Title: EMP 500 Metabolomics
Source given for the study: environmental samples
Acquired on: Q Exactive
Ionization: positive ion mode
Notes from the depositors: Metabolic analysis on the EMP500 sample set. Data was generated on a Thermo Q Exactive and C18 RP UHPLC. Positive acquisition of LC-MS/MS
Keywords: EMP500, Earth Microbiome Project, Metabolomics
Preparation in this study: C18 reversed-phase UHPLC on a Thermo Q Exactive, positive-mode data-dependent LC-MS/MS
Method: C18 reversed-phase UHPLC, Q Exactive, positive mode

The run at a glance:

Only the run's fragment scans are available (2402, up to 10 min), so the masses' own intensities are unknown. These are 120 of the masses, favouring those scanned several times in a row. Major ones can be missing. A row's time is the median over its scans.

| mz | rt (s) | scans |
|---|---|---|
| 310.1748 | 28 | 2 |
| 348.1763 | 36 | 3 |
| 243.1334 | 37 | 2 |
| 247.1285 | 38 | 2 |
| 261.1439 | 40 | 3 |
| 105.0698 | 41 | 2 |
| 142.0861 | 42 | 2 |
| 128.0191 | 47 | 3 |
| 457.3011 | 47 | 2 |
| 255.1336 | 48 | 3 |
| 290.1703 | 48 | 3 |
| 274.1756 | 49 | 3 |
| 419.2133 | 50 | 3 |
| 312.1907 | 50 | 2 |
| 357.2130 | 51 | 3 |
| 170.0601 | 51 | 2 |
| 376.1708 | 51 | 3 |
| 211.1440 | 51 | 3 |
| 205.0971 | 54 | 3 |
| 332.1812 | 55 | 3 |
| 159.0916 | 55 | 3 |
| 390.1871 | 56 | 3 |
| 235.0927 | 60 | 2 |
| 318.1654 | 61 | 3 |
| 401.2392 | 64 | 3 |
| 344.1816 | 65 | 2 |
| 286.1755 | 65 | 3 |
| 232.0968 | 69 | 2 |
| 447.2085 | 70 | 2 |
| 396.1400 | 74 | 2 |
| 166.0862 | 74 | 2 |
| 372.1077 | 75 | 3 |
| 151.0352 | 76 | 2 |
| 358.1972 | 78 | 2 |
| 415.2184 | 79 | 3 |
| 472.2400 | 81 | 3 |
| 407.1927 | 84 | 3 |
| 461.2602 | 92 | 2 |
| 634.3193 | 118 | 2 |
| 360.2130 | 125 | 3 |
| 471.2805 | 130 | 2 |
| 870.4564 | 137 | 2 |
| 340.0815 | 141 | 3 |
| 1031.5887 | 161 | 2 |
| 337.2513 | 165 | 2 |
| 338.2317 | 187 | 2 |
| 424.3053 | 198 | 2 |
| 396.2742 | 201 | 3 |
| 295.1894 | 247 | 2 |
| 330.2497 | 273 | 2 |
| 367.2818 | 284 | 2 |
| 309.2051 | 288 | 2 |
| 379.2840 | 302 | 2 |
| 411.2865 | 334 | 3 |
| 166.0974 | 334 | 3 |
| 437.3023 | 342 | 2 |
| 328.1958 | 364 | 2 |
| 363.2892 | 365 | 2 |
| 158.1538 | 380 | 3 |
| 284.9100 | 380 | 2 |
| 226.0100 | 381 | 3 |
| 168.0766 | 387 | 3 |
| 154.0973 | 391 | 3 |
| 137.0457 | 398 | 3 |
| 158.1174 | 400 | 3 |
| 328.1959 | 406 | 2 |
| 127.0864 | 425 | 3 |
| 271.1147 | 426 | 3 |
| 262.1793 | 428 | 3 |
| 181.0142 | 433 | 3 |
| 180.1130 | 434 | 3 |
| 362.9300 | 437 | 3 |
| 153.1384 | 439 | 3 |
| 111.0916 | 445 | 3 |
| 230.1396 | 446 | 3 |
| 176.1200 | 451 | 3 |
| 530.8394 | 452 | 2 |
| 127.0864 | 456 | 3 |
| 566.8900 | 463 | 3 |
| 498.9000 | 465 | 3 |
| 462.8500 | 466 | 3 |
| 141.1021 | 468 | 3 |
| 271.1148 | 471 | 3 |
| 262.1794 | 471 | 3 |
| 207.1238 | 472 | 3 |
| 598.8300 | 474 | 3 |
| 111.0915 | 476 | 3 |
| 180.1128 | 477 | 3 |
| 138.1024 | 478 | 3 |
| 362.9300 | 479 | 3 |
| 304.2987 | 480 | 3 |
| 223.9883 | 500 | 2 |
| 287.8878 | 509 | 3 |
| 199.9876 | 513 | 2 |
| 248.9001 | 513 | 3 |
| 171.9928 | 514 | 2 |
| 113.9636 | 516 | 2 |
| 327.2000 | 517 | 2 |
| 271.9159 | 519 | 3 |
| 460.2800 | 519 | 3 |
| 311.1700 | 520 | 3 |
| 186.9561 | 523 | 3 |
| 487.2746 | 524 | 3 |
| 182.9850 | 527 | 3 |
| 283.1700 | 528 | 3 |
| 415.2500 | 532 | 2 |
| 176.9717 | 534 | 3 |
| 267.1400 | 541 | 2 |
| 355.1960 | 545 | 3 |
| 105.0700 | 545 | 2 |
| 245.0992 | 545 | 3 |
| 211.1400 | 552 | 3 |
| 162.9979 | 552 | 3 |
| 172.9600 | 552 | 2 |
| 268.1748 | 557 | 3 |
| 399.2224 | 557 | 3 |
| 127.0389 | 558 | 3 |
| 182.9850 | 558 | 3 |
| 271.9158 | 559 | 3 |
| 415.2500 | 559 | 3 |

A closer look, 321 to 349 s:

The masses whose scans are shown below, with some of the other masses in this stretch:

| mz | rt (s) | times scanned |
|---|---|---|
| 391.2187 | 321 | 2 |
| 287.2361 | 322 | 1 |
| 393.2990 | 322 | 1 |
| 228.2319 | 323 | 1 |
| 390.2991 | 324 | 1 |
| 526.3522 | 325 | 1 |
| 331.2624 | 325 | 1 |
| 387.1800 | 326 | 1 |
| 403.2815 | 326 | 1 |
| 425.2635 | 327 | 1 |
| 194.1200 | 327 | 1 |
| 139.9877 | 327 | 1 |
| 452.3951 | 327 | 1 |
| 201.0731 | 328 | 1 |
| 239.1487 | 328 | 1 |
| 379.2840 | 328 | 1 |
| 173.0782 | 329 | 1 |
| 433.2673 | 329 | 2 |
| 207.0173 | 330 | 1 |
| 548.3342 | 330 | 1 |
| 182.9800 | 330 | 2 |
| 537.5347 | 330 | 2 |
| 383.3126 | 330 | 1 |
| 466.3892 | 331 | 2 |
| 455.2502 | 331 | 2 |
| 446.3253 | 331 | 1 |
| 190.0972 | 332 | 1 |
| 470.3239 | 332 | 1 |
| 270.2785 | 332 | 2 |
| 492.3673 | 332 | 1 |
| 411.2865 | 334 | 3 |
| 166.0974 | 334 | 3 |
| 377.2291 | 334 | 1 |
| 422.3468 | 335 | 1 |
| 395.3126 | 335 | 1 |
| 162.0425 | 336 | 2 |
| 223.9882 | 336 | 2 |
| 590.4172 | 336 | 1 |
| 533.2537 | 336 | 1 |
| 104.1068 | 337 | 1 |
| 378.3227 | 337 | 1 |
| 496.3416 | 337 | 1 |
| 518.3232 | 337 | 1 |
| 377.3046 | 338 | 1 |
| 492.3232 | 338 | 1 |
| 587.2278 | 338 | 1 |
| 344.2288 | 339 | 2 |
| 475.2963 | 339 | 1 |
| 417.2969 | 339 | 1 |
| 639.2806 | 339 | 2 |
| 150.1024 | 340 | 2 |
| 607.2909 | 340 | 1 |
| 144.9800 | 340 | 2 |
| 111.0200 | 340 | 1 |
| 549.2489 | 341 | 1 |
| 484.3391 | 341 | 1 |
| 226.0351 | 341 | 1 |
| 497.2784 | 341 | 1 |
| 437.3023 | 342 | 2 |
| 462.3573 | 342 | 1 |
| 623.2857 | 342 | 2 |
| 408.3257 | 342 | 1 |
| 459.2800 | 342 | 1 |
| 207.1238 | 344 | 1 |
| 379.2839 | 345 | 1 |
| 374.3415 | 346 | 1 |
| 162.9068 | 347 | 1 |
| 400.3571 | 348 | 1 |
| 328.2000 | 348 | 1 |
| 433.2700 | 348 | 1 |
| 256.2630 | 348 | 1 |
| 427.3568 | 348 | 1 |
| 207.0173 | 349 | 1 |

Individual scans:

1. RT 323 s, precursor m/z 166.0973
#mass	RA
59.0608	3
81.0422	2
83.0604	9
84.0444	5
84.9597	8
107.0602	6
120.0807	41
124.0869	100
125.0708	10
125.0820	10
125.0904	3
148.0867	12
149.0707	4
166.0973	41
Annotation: C8H12N3O+; most likely C8H11N3O as [M+H]+. No structure assigned.
Ranked candidates for C8H11N3O [M+H]+: 0.09 N-(2,5-dimethylpyrimidin-4-yl)acetamide, CC(=O)Nc1nc(C)ncc1C (in silico); 0.04 CC(=O)Nc1cnc(C)nc1C (in silico); 0.04 CC(=O)Nc1nc(C)cnc1C (in silico); 0.83 other
Peaks: 83.0604 = C4H7N2+ loss of C4H5NO; 84.0444 = C4H6NO+ loss of C4H6N2; 107.0602 = C6H7N2+ loss of C2H5NO; 124.0869 = C6H10N3+ loss of C2H2O; 125.0708 = C6H9N2O+ loss of C2H3N; 148.0867 = C8H10N3+ loss of H2O; 166.0973 = precursor

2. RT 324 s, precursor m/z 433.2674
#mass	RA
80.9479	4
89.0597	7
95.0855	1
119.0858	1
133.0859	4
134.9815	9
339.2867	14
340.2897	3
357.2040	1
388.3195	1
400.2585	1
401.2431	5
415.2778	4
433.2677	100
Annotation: C20H43NaO6P+; most likely C20H43O6P as [M+Na]+. No structure assigned.
Ranked candidates for C20H43O6P [M+Na]+: 0.48 mlpa(O-16:0), CCCCCCCCCCCCCCCCOCC(O)COP(=O)(O)OC; 0.05 2,3-dioctoxypropyl methyl hydrogen phosphate, CCCCCCCCOCC(COP(=O)(O)OC)OCCCCCCCC; 0.47 other
Peaks: 89.0597 = C4H9O2+; 95.0855 = C7H11+; 119.0858 = C9H11+; 133.0859 = C6H13O3+; 134.9815 = CH5NaO4P+; 339.2867 = C19H40NaO3+ loss of CH3O3P; 401.2431 = C19H39NaO5P+ loss of CH4O; 433.2677 = precursor

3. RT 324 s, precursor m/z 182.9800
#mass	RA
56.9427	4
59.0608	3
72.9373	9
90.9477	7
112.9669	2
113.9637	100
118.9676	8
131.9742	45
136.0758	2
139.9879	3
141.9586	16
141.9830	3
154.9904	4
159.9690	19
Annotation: Reads as inorganic or metal-containing ion.

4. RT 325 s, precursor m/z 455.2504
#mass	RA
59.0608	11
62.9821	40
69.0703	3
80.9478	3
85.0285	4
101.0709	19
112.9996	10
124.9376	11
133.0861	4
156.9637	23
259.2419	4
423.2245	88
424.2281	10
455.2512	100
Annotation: Comes out with scan 2, and together they fit one molecule, C20H43O6P, as [M+Na]+ there and [M+2Na-H]+ here. From this scan alone: Losses from the precursor: CH4O to 423.2245. By mass alone: 101.0709 C4H9N2O+, 59.0608 C2H7N2+. Formula: undetermined. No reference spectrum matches.

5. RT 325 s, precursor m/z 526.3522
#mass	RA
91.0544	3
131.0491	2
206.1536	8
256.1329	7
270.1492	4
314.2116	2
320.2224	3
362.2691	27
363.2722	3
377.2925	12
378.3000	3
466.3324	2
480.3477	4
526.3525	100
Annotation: Tentative composition C32H48NO5+.
Peaks: 91.0544 = C7H7+; 131.0491 = C9H7O+; 206.1536 = C13H20NO+; 256.1329 = C16H18NO2+; 270.1492 = C17H20NO2+; 314.2116 = C20H28NO2+; 320.2224 = C19H30NO3+; 362.2691 = C22H36NO3+ loss of C10H12O2; 377.2925 = C23H39NO3+•; 378.3000 = C23H40NO3+ loss of C9H8O2; 466.3324 = C30H44NO3+ loss of C2H4O2; 480.3477 = C31H46NO3+ loss of CH2O2; 526.3525 = precursor

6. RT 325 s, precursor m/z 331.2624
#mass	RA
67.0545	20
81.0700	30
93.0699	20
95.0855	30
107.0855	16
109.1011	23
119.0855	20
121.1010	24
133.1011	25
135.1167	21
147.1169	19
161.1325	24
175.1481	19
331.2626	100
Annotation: Composition C22H35O2+; not identified further.
Peaks: 67.0545 = C5H7+; 81.0700 = C6H9+; 93.0699 = C7H9+; 95.0855 = C7H11+; 107.0855 = C8H11+; 109.1011 = C8H13+; 119.0855 = C9H11+; 121.1010 = C9H13+; 133.1011 = C10H13+ loss of C12H22O2; 135.1167 = C10H15+ loss of C12H20O2; 147.1169 = C11H15+ loss of C11H20O2; 161.1325 = C12H17+ loss of C10H18O2; 175.1481 = C13H19+ loss of C9H16O2; 331.2626 = precursor

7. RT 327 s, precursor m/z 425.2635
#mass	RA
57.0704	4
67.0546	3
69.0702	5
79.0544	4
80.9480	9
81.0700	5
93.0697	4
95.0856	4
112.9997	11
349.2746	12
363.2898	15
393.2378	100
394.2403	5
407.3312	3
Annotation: Losses from the precursor: CH4O to 393.2378. Ranked ion formulas (unconfirmed): C22H37N2O6+, score 0.21. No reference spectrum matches.

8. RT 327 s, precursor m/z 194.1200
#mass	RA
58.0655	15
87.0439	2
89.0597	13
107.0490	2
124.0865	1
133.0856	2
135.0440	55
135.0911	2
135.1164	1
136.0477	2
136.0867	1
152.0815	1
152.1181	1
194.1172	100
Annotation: C11H16NO2+; most likely C11H15NO2 as [M+H]+. No structure assigned.
Peaks: 58.0655 = C3H8N+ loss of C8H8O2; 135.0440 = C8H7O2+ loss of C3H9N; 194.1172 = precursor

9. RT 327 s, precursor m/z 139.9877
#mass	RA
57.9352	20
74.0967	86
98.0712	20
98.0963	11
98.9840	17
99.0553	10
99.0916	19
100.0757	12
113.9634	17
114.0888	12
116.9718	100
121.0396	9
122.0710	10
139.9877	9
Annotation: Reads as inorganic or metal-containing ion. This scan alone may not settle the call.

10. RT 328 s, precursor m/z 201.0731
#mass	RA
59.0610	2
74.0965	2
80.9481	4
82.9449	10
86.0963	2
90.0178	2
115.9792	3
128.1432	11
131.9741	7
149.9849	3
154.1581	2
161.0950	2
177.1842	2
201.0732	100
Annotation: Reads as inorganic or metal-containing ion. This scan alone may not settle the call.

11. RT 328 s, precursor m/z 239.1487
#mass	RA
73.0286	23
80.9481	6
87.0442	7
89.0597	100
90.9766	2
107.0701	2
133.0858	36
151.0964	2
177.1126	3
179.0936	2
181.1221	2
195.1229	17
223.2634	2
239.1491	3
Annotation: Composition C10H23O6+; not identified further.
Peaks: 73.0286 = C3H5O2+; 87.0442 = C4H7O2+; 89.0597 = C4H9O2+ loss of C6H14O4; 133.0858 = C6H13O3+ loss of C4H10O3; 195.1229 = C8H19O5+ loss of C2H4O; 239.1491 = precursor

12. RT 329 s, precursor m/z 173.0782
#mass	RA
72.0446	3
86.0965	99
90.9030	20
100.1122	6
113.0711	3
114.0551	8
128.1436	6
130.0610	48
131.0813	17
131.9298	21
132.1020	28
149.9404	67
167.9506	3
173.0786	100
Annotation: By mass alone: 131.0813 C5H11N2O2+, 114.0551 C5H8NO2+. Formula: undetermined. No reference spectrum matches.

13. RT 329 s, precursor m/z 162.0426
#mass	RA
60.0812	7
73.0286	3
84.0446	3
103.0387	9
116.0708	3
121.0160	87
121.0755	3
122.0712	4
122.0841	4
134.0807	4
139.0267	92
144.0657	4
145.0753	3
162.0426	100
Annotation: Reads as calcium adduct ion (CaC2H10N4O2+).

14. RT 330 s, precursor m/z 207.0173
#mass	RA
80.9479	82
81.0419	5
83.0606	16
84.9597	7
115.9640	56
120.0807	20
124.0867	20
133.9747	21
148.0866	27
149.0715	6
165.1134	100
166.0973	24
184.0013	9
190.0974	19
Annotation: By mass alone: 83.0606 C4H7N2+. Formula: undetermined. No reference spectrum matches.

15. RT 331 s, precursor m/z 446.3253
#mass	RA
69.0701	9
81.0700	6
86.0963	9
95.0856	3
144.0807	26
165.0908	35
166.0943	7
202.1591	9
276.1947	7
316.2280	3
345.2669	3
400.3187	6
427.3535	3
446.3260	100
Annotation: Tentative composition C27H44NO4+.
Peaks: 69.0701 = C5H9+; 81.0700 = C6H9+; 86.0963 = C5H12N+; 95.0856 = C7H11+; 144.0807 = C10H10N+; 165.0908 = C10H13O2+; 202.1591 = C14H20N+; 276.1947 = C17H26NO2+ loss of C10H18O2; 316.2280 = C20H30NO2+ loss of C7H14O2; 446.3260 = precursor

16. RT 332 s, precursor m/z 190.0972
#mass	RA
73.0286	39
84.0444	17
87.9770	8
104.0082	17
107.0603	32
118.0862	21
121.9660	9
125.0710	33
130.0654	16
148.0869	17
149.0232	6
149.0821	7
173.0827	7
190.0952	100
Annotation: Losses from the precursor: C2H2O to 148.0869. By mass alone: 149.0821 C7H9N4+, 148.0869 C8H10N3+, 130.0654 C9H8N+, 107.0603 C6H7N2+, 84.0444 C4H6NO+. Formula: undetermined. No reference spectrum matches.

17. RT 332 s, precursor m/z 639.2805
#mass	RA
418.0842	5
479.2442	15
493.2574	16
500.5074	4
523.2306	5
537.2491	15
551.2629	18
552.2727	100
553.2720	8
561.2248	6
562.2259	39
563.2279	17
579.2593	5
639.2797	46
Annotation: Tentative composition C36H39N4O7+.
Peaks: 537.2491 = C32H33N4O4+ loss of C4H6O3; 553.2720 = C34H37N2O5+ loss of C2H2N2O2; 579.2593 = C34H35N4O5+ loss of C2H4O2; 639.2797 = precursor

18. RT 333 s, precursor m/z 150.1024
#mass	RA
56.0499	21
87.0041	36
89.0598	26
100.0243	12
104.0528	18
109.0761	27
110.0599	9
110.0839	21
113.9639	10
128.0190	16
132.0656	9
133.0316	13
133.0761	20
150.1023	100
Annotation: Composition C8H12N3+; not identified further.

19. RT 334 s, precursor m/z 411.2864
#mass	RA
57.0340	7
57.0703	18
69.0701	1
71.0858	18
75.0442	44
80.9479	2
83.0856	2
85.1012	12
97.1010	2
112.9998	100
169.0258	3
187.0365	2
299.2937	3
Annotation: Elutes with scan 2, and together they fit one molecule, C20H43O6P, as [M+Na]+ there and [M+H]+ here. [M+H]+ of C20H43O6P; a weak lead is mlpa(O-16:0), CCCCCCCCCCCCCCCCOCC(O)COP(=O)(O)OC or something close to it.
Peaks: 57.0340 = C3H5O+; 57.0703 = C4H9+; 71.0858 = C5H11+; 75.0442 = C3H7O2+; 85.1012 = C6H13+; 112.9998 = CH6O4P+

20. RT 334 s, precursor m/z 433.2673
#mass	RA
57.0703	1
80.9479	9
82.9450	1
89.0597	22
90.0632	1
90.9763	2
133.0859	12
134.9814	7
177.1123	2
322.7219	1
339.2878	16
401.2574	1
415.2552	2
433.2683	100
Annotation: Comes out with scan 19, and the two masses fit one molecule, C20H43O6P, as [M+H]+ there and [M+Na]+ here. So this ion is probably C20H43NaO6P+.
Ranked candidates for C20H43O6P [M+Na]+: 0.48 mlpa(O-16:0), CCCCCCCCCCCCCCCCOCC(O)COP(=O)(O)OC; 0.05 2,3-dioctoxypropyl methyl hydrogen phosphate, CCCCCCCCOCC(COP(=O)(O)OC)OCCCCCCCC; 0.47 other
Peaks: 57.0703 = C4H9+; 89.0597 = C4H9O2+; 133.0859 = C6H13O3+; 134.9814 = CH5NaO4P+; 339.2878 = C19H40NaO3+ loss of CH3O3P; 433.2683 = precursor

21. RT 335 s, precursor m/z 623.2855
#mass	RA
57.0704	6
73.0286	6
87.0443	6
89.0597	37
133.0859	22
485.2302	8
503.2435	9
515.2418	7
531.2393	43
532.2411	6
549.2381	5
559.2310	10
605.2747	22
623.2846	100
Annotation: Tentative composition C36H39N4O6+.
Peaks: 57.0704 = C4H9+; 73.0286 = C3H5O2+; 87.0443 = C4H7O2+; 531.2393 = C33H31N4O3+ loss of C3H8O3; 549.2381 = C34H33N2O5+ loss of C2H6N2O; 559.2310 = C34H31N4O4+; 605.2747 = C36H37N4O5+ loss of H2O; 623.2846 = precursor

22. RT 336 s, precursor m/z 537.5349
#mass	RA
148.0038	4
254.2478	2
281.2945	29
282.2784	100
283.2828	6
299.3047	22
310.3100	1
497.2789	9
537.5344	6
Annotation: [M+H]+ of C34H68N2O2; a weak lead is N-[2-(hexadecanoylamino)ethyl]hexadecanamide, CCCCCCCCCCCCCCCC(=O)NCCNC(=O)CCCCCCCCCCCCCCC or something close to it. Class: Fatty Acyls.
Peaks: 281.2945 = C18H37N2+; 282.2784 = C18H36NO+; 299.3047 = C18H39N2O+; 537.5344 = precursor

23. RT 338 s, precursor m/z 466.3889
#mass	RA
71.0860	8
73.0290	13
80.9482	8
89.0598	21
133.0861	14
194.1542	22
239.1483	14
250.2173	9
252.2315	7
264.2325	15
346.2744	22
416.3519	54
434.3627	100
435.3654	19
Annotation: Tentative composition C28H52NO4+.
Peaks: 71.0860 = C5H11+; 73.0290 = C3H5O2+; 194.1542 = C12H20NO+; 250.2173 = C16H28NO+; 252.2315 = C16H30NO+; 264.2325 = C17H30NO+; 416.3519 = C27H46NO2+; 434.3627 = C27H48NO3+ loss of CH4O

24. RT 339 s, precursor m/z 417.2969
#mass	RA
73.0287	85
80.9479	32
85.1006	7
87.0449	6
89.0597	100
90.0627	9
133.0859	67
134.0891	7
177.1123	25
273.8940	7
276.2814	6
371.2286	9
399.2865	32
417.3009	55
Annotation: Losses from the precursor: H2O to 399.2865. Ranked ion formulas (unconfirmed): C21H41N2O6+, score 0.56. If right, neutral C21H40N2O6, [M+H]+. If C21H41N2O6+: fragment formulas: 399.2865 C21H39N2O5+, 87.0449 C4H7O2+, 85.1006 C6H13+, 73.0287 C3H5O2+. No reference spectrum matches.

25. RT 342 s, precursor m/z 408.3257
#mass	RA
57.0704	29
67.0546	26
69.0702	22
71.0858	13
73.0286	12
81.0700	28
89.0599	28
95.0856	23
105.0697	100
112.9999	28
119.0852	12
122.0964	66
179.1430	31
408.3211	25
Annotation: C28H42NO+; most likely C28H41NO as [M+H]+. No structure assigned.
Peaks: 57.0704 = C4H9+; 67.0546 = C5H7+; 69.0702 = C5H9+; 71.0858 = C5H11+; 81.0700 = C6H9+; 95.0856 = C7H11+; 105.0697 = C8H9+; 119.0852 = C9H11+; 122.0964 = C8H12N+; 179.1430 = C12H19O+; 408.3211 = precursor

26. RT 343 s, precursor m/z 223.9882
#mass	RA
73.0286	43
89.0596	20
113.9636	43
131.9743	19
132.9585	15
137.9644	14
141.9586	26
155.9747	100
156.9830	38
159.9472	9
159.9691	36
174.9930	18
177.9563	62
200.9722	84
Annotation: Reads as inorganic or metal-containing ion.

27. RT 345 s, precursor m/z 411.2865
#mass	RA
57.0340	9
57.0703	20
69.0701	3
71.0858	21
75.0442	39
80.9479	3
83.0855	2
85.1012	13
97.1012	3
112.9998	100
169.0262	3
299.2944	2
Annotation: This mass peaks at the same time as that of scan 2, and together they fit one molecule, C20H43O6P, as [M+Na]+ there and [M+H]+ here. [M+H]+ of C20H43O6P; a weak lead is mlpa(O-16:0), CCCCCCCCCCCCCCCCOCC(O)COP(=O)(O)OC or something close to it. Class: Glycerophospholipids.
Peaks: 57.0340 = C3H5O+; 57.0703 = C4H9+; 71.0858 = C5H11+; 75.0442 = C3H7O2+; 85.1012 = C6H13+; 112.9998 = CH6O4P+

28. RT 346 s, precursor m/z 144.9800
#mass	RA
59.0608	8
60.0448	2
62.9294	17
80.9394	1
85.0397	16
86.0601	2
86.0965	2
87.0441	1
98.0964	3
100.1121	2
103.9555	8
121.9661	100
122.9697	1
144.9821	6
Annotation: Reads as inorganic or metal-containing ion. This scan alone may not settle the call.

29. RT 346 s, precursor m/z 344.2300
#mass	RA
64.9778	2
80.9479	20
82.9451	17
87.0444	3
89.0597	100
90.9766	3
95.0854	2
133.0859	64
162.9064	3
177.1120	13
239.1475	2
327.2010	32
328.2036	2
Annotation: By mass alone: 133.0859 C6H13O3+, 89.0597 C4H9O2+. Formula: undetermined. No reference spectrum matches.

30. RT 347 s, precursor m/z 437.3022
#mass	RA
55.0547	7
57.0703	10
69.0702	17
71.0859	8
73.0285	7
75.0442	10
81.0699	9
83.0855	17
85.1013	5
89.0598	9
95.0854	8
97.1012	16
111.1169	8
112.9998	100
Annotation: C22H46O6P+; most likely C22H45O6P as [M+H]+. No structure assigned.
Ranked candidates for C22H45O6P [M+H]+: 0.18 CCCCCCCCC=CCCCCCCCCOCC(O)COP(=O)(O)OC (in silico); 0.82 other
Peaks: 55.0547 = C4H7+; 57.0703 = C4H9+; 69.0702 = C5H9+; 71.0859 = C5H11+; 73.0285 = C3H5O2+; 75.0442 = C3H7O2+; 81.0699 = C6H9+; 83.0855 = C6H11+; 85.1013 = C6H13+; 95.0854 = C7H11+; 97.1012 = C7H13+; 111.1169 = C8H15+; 112.9998 = CH6O4P+

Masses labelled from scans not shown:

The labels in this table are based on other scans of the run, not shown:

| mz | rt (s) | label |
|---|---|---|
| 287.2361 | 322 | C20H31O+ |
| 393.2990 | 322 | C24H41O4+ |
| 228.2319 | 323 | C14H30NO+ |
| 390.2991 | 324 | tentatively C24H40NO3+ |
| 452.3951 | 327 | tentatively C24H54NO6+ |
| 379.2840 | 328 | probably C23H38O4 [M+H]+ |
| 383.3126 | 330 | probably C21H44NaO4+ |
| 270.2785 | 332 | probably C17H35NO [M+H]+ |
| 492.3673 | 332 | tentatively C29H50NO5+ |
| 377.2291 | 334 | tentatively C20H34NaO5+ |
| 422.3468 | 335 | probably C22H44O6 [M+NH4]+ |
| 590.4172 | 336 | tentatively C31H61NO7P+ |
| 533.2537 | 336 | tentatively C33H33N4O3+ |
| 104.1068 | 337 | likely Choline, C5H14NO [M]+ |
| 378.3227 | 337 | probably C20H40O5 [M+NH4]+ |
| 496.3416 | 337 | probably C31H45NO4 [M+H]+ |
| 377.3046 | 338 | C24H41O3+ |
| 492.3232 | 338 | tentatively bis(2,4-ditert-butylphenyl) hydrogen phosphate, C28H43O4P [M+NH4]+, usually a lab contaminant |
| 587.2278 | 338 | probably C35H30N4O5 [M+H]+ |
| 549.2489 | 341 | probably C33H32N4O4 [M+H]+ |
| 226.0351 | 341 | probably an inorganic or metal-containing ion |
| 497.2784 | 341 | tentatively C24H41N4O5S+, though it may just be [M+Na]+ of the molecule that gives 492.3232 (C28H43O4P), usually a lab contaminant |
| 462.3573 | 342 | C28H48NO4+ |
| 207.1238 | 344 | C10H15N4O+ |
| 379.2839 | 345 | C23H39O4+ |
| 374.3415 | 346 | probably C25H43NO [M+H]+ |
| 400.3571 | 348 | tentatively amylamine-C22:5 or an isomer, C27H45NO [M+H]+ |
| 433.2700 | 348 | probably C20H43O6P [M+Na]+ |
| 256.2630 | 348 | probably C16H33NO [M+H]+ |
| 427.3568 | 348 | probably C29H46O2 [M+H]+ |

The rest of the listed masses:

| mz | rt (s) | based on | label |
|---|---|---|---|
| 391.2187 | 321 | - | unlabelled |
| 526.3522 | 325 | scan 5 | tentatively C32H48NO5+ |
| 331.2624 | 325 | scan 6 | C22H35O2+ |
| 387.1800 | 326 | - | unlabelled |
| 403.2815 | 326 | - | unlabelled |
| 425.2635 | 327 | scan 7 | unlabelled |
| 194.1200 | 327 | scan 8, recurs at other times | probably C11H15NO2 [M+H]+ (perhaps background, or a peak's tail) |
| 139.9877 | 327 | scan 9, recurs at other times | probably an inorganic or metal-containing ion (perhaps background, or a peak's tail) |
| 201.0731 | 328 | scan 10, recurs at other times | probably an inorganic or metal-containing ion (perhaps background, or a peak's tail) |
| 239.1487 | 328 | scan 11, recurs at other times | C10H23O6+ (perhaps background, or a peak's tail) |
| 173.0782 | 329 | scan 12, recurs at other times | unlabelled (perhaps background, or a peak's tail) |
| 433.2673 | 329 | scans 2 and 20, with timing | probably [M+Na]+ of the molecule that gives 411.2865 (tentatively mlpa(O-16:0) or an isomer) |
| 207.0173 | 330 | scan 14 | unlabelled |
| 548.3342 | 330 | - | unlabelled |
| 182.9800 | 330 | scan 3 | probably an inorganic or metal-containing ion |
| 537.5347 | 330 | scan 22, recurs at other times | tentatively N-[2-(hexadecanoylamino)ethyl]hexadecanamide or an isomer, C34H68N2O2 [M+H]+, usually a lab contaminant (perhaps background, or a peak's tail) |
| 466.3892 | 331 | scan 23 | tentatively C28H52NO4+ |
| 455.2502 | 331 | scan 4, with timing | probably [M+2Na-H]+ of the molecule that gives 411.2865 (tentatively mlpa(O-16:0) or an isomer) |
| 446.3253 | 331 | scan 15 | tentatively C27H44NO4+ |
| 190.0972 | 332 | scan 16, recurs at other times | unlabelled (perhaps background, or a peak's tail) |
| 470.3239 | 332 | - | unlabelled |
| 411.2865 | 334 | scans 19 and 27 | tentatively mlpa(O-16:0) or an isomer, C20H43O6P [M+H]+ |
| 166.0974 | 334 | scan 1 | probably C8H11N3O [M+H]+ |
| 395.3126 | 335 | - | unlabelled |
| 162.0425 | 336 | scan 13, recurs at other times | probably a calcium adduct ion (perhaps background, or a peak's tail) |
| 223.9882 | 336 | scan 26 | probably an inorganic or metal-containing ion |
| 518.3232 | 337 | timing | probably [M+Na]+ of the molecule that gives 496.3416 (C31H45NO4) |
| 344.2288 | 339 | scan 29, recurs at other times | unlabelled (perhaps background, or a peak's tail) |
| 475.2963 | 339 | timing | probably [M+H]+ of the molecule that gives 492.3232 (C28H43O4P), usually a lab contaminant |
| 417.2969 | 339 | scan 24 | unlabelled |
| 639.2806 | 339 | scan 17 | tentatively C36H39N4O7+ |
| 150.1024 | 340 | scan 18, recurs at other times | probably C8H12N3+ (perhaps background, or a peak's tail) |
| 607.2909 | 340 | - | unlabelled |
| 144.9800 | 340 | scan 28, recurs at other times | probably an inorganic or metal-containing ion (perhaps background, or a peak's tail) |
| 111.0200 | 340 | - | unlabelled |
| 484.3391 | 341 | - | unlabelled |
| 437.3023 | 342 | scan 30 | probably C22H45O6P [M+H]+ |
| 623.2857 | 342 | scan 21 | tentatively C36H39N4O6+ |
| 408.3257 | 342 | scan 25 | probably C28H41NO [M+H]+ |
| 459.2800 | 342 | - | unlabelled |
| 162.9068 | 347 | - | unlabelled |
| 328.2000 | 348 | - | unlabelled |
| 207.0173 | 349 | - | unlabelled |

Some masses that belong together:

- At 334 s, 3 masses probably come from one molecule, tentatively mlpa(O-16:0) or an isomer (C20H43O6P): 411.2865 [M+H]+, 433.2673 [M+Na]+ and 455.2502 [M+2Na-H]+.
- At 337 s, 2 masses probably come from one molecule, C31H45NO4: 496.3416 [M+H]+ and 518.3232 [M+Na]+.
- At 338 s, 2 masses probably come from one molecule, tentatively bis(2,4-ditert-butylphenyl) hydrogen phosphate (C28H43O4P), usually a lab contaminant: 492.3232 [M+NH4]+ and 475.2963 [M+H]+.